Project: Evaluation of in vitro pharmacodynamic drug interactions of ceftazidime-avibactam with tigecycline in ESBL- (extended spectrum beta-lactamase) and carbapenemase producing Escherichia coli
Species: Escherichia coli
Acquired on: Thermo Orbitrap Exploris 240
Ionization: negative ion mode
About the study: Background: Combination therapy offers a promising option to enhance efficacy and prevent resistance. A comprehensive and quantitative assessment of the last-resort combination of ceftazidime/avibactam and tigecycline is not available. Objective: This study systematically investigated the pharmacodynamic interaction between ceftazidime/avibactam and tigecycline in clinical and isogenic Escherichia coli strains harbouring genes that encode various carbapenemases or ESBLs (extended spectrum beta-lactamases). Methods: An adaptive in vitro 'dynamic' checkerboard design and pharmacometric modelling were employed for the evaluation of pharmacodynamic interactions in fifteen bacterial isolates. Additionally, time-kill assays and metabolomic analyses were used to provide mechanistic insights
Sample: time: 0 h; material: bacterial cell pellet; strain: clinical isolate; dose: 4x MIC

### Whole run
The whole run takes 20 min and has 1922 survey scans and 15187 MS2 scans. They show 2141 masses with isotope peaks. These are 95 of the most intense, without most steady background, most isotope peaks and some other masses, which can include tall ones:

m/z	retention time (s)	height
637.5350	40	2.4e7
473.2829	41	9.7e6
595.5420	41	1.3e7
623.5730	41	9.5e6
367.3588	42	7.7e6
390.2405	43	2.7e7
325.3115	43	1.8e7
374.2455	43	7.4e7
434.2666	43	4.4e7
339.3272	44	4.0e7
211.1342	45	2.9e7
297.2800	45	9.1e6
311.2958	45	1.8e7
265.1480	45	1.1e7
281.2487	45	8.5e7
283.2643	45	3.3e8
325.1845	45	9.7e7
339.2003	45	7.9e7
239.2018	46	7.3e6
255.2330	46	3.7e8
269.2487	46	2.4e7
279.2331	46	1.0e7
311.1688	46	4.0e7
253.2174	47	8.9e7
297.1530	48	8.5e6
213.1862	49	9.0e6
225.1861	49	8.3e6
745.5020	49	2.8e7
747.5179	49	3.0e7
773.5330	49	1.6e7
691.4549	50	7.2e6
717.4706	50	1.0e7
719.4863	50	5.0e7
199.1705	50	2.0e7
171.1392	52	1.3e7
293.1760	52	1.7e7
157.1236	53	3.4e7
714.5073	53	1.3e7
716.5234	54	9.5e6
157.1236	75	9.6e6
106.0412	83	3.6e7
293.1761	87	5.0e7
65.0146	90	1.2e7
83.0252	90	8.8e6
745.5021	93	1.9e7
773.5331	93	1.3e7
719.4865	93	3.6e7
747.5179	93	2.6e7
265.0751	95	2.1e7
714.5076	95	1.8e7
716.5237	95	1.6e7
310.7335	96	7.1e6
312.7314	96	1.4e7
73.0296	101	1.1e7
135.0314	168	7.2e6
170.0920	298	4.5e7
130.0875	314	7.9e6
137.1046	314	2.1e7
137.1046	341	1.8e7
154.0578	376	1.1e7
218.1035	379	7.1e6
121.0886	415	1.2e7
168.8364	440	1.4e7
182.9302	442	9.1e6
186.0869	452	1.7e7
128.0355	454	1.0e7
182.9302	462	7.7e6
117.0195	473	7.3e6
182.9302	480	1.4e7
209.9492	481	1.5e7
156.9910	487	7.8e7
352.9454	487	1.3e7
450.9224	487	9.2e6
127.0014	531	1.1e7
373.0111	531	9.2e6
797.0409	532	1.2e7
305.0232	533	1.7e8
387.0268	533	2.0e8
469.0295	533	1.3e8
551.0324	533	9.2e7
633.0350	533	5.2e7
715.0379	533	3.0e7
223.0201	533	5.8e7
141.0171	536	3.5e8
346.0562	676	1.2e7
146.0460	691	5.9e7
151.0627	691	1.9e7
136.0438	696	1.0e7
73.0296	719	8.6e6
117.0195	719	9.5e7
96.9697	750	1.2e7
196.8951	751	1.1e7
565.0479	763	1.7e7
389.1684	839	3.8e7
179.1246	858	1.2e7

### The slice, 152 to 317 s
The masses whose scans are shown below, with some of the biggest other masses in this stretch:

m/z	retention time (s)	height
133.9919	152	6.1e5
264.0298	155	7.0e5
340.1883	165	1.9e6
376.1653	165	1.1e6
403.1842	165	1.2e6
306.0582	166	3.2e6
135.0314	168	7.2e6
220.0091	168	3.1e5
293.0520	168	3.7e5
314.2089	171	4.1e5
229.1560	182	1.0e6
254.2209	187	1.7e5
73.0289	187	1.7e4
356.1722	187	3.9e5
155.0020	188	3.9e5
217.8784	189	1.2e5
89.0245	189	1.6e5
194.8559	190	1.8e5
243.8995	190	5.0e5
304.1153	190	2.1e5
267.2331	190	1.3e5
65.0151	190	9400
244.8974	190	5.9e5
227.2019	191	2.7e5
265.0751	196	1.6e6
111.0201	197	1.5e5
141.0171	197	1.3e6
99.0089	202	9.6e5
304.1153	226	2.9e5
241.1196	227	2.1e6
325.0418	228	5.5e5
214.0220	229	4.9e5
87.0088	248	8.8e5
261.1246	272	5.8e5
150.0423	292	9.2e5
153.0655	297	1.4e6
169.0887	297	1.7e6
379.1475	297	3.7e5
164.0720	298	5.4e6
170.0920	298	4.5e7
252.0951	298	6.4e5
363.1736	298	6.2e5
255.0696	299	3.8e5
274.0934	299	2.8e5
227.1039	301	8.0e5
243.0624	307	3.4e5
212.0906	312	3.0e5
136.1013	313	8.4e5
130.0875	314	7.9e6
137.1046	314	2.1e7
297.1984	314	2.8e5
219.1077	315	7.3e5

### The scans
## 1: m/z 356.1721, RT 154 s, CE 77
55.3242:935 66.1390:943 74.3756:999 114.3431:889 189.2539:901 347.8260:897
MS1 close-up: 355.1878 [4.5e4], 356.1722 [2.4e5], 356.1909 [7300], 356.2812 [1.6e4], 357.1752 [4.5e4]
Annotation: Ion formula probably C17H26NO7-. This scan alone may not settle the call. Some main peaks are unassigned, so the spectrum may be mixed.

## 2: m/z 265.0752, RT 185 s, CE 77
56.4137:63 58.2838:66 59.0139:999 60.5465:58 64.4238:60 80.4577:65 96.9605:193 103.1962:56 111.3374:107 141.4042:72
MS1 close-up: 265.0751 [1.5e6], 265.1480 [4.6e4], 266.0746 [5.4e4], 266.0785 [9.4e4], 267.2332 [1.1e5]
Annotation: Ion C10H17O6S-, likely [M-H]- of C10H18O6S; structure open. This scan alone may not settle the call. (p = 0.74).
Annotated peaks:
  m/z 59.0139 C2H3O2-
  m/z 96.9605 HO4S-

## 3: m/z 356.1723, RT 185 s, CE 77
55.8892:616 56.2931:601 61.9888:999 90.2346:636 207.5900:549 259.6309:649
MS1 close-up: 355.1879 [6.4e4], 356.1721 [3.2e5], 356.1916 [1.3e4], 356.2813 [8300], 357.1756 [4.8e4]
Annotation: Ion formula probably C17H26NO7-. This scan alone may not settle the call. Some main peaks are unassigned, so the spectrum may be mixed.

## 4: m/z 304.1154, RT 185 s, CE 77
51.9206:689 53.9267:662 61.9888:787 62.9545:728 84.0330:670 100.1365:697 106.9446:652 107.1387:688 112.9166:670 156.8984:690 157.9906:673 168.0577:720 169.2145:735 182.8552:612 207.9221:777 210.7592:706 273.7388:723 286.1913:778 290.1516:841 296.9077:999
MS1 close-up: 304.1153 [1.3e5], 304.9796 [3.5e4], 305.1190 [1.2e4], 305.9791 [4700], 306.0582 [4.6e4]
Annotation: Ion formula probably C11H18N3O7-. This scan alone may not settle the call. Some main peaks are unassigned, so the spectrum may be mixed.

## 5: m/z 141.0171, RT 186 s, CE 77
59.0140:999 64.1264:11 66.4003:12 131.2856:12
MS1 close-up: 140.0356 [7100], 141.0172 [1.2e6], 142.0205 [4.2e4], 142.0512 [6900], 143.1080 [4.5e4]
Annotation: Ion formula probably C4H6NaO4-. This ion alone may not settle the call. (p = 0.84).
Annotated peaks:
  m/z 59.0140 C2H3O2- loss of C2H3NaO2

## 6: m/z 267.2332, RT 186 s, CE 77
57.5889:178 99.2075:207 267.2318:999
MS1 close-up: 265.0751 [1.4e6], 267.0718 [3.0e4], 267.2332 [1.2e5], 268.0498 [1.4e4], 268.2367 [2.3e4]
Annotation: Ion formula probably C17H31O2-. This scan alone may not settle the call.

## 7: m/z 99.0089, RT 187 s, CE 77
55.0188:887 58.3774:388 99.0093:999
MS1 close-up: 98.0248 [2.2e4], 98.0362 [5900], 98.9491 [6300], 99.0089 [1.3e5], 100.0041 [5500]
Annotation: Ion C4H3O3-, likely [M-H]- of C4H4O3; structure open. This scan alone may not settle the call. (p = 0.76).
Annotated peaks:
  m/z 55.0188 C3H3O- loss of CO2
  m/z 99.0093 precursor

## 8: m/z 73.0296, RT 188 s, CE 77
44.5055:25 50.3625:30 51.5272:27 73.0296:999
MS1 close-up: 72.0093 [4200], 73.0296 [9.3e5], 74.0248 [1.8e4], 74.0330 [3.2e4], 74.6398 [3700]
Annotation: Composition C3H5O2-; not identified further. This scan alone may not settle the call.

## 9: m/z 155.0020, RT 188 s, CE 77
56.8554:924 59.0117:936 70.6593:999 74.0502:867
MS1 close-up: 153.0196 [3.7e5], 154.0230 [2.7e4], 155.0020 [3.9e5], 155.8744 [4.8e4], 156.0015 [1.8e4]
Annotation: Ion formula probably C3H7O5S-. This scan alone may not settle the call. Some main peaks are unassigned, so the spectrum may be mixed.

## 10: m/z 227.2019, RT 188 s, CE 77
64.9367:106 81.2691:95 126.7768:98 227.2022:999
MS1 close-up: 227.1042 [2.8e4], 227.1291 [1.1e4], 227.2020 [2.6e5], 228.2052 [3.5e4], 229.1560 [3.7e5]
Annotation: Composition C14H27O2-; not identified further. This scan alone may not settle the call.

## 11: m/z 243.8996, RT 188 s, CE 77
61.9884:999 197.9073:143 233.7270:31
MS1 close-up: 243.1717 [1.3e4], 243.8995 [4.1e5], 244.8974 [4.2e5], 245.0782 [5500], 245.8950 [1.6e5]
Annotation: Likely inorganic or metal-containing ion. This scan alone may not settle the call. (p = 0.78)

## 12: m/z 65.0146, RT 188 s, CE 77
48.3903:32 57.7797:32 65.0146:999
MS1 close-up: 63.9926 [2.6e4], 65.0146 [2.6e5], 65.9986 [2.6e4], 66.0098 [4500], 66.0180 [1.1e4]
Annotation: Ion formula probably C3HN2-. This scan alone may not settle the call.

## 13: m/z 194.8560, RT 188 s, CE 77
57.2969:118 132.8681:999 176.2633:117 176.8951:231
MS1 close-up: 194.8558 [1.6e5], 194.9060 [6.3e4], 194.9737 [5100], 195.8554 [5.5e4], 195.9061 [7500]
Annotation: Likely inorganic or metal-containing ion. This scan alone may not settle the call. (p = 0.78)

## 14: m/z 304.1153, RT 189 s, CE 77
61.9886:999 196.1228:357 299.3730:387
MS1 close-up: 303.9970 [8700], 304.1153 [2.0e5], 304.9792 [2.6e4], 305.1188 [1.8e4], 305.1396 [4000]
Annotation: Ion formula probably C11H18N3O7-. (p = 0.71).
Annotated peaks:
  m/z 196.1228 C10H16N2O2-•

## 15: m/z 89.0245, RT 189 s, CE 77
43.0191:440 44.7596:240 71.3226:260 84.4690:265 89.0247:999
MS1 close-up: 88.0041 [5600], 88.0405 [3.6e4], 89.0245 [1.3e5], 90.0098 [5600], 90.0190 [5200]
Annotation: Composition C3H5O3-; not identified further. This scan alone may not settle the call.

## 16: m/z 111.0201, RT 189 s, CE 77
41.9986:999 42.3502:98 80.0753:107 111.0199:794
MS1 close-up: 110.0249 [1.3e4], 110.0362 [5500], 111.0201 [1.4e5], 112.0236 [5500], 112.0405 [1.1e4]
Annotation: Composition C4H3N2O2-; not identified further. This scan alone may not settle the call. (p = 0.97).
Annotated peaks:
  m/z 41.9986 CNO- loss of C3H3NO
  m/z 111.0199 precursor

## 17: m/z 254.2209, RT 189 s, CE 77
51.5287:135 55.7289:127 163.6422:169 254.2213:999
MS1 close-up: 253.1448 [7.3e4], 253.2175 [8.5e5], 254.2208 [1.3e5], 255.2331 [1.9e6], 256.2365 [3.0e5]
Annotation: Composition C16H29O2-; not identified further. What was isolated is the M+1 isotope of that ion.

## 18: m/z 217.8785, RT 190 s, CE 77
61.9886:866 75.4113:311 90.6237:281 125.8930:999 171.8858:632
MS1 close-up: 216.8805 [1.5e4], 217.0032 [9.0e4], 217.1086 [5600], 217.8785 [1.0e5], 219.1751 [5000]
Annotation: Likely inorganic or metal-containing ion. (p = 0.80)

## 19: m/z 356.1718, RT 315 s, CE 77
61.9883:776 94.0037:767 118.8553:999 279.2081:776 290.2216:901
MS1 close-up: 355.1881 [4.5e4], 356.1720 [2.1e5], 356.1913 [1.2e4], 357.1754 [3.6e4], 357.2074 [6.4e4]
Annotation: Ion formula probably C17H26NO7-. This scan alone may not settle the call. Some main peaks are unassigned, so the spectrum may be mixed.

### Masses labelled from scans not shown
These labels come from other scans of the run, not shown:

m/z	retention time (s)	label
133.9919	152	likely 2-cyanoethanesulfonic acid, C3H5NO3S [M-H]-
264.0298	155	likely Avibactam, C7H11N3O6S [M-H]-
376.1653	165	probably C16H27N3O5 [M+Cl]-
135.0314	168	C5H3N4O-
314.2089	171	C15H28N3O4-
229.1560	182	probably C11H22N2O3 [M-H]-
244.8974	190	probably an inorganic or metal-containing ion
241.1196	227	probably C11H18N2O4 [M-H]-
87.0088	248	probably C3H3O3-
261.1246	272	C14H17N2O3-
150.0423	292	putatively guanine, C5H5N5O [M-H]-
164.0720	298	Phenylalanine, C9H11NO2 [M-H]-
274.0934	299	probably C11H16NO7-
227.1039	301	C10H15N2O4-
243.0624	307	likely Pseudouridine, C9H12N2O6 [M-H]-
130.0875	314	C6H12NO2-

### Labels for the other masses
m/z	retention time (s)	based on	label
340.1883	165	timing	probably [M-H]- of the molecule that gives 376.1653 (C16H27N3O5)
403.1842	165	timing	probably [M+NO3]- of the molecule that gives 376.1653 (C16H27N3O5)
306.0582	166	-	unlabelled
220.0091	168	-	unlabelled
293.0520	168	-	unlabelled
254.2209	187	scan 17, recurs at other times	perhaps an isotope peak of C16H29O2- (perhaps background, or a peak's tail)
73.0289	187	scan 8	probably C3H5O2-
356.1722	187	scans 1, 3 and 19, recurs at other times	tentatively C17H26NO7- (the spectrum may be mixed) (perhaps background, or a peak's tail)
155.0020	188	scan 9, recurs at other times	tentatively C3H7O5S- (the spectrum may be mixed) (perhaps background, or a peak's tail)
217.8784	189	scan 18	probably an inorganic or metal-containing ion
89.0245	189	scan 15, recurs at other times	probably C3H5O3- (perhaps background, or a peak's tail)
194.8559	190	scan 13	probably an inorganic or metal-containing ion
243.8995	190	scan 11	probably an inorganic or metal-containing ion
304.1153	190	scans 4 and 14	tentatively C11H18N3O7- (the spectrum may be mixed)
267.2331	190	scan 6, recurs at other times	tentatively C17H31O2- (perhaps background, or a peak's tail)
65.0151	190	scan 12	tentatively C3HN2-
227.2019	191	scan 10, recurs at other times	probably C14H27O2- (perhaps background, or a peak's tail)
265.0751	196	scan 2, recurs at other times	probably C10H18O6S [M-H]- (perhaps background, or a peak's tail)
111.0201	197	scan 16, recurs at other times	probably C4H3N2O2- (perhaps background, or a peak's tail)
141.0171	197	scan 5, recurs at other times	tentatively C4H6NaO4- (perhaps background, or a peak's tail)
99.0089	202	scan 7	probably C4H4O3 [M-H]-
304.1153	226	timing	probably [M+NO3]- of the molecule that gives 241.1196 (C11H18N2O4)
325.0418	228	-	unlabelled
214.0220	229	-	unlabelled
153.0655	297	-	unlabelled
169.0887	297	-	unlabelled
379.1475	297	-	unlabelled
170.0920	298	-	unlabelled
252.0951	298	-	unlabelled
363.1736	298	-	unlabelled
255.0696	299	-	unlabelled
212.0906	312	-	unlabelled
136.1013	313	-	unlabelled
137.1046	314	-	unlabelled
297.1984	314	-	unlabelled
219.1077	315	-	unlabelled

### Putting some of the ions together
- At 165 s, 3 masses probably come from one molecule, C16H27N3O5: 376.1653 [M+Cl]-, 340.1883 [M-H]- and 403.1842 [M+NO3]-.
- At 227 s, 2 masses probably come from one molecule, C11H18N2O4: 241.1196 [M-H]- and 304.1153 [M+NO3]-.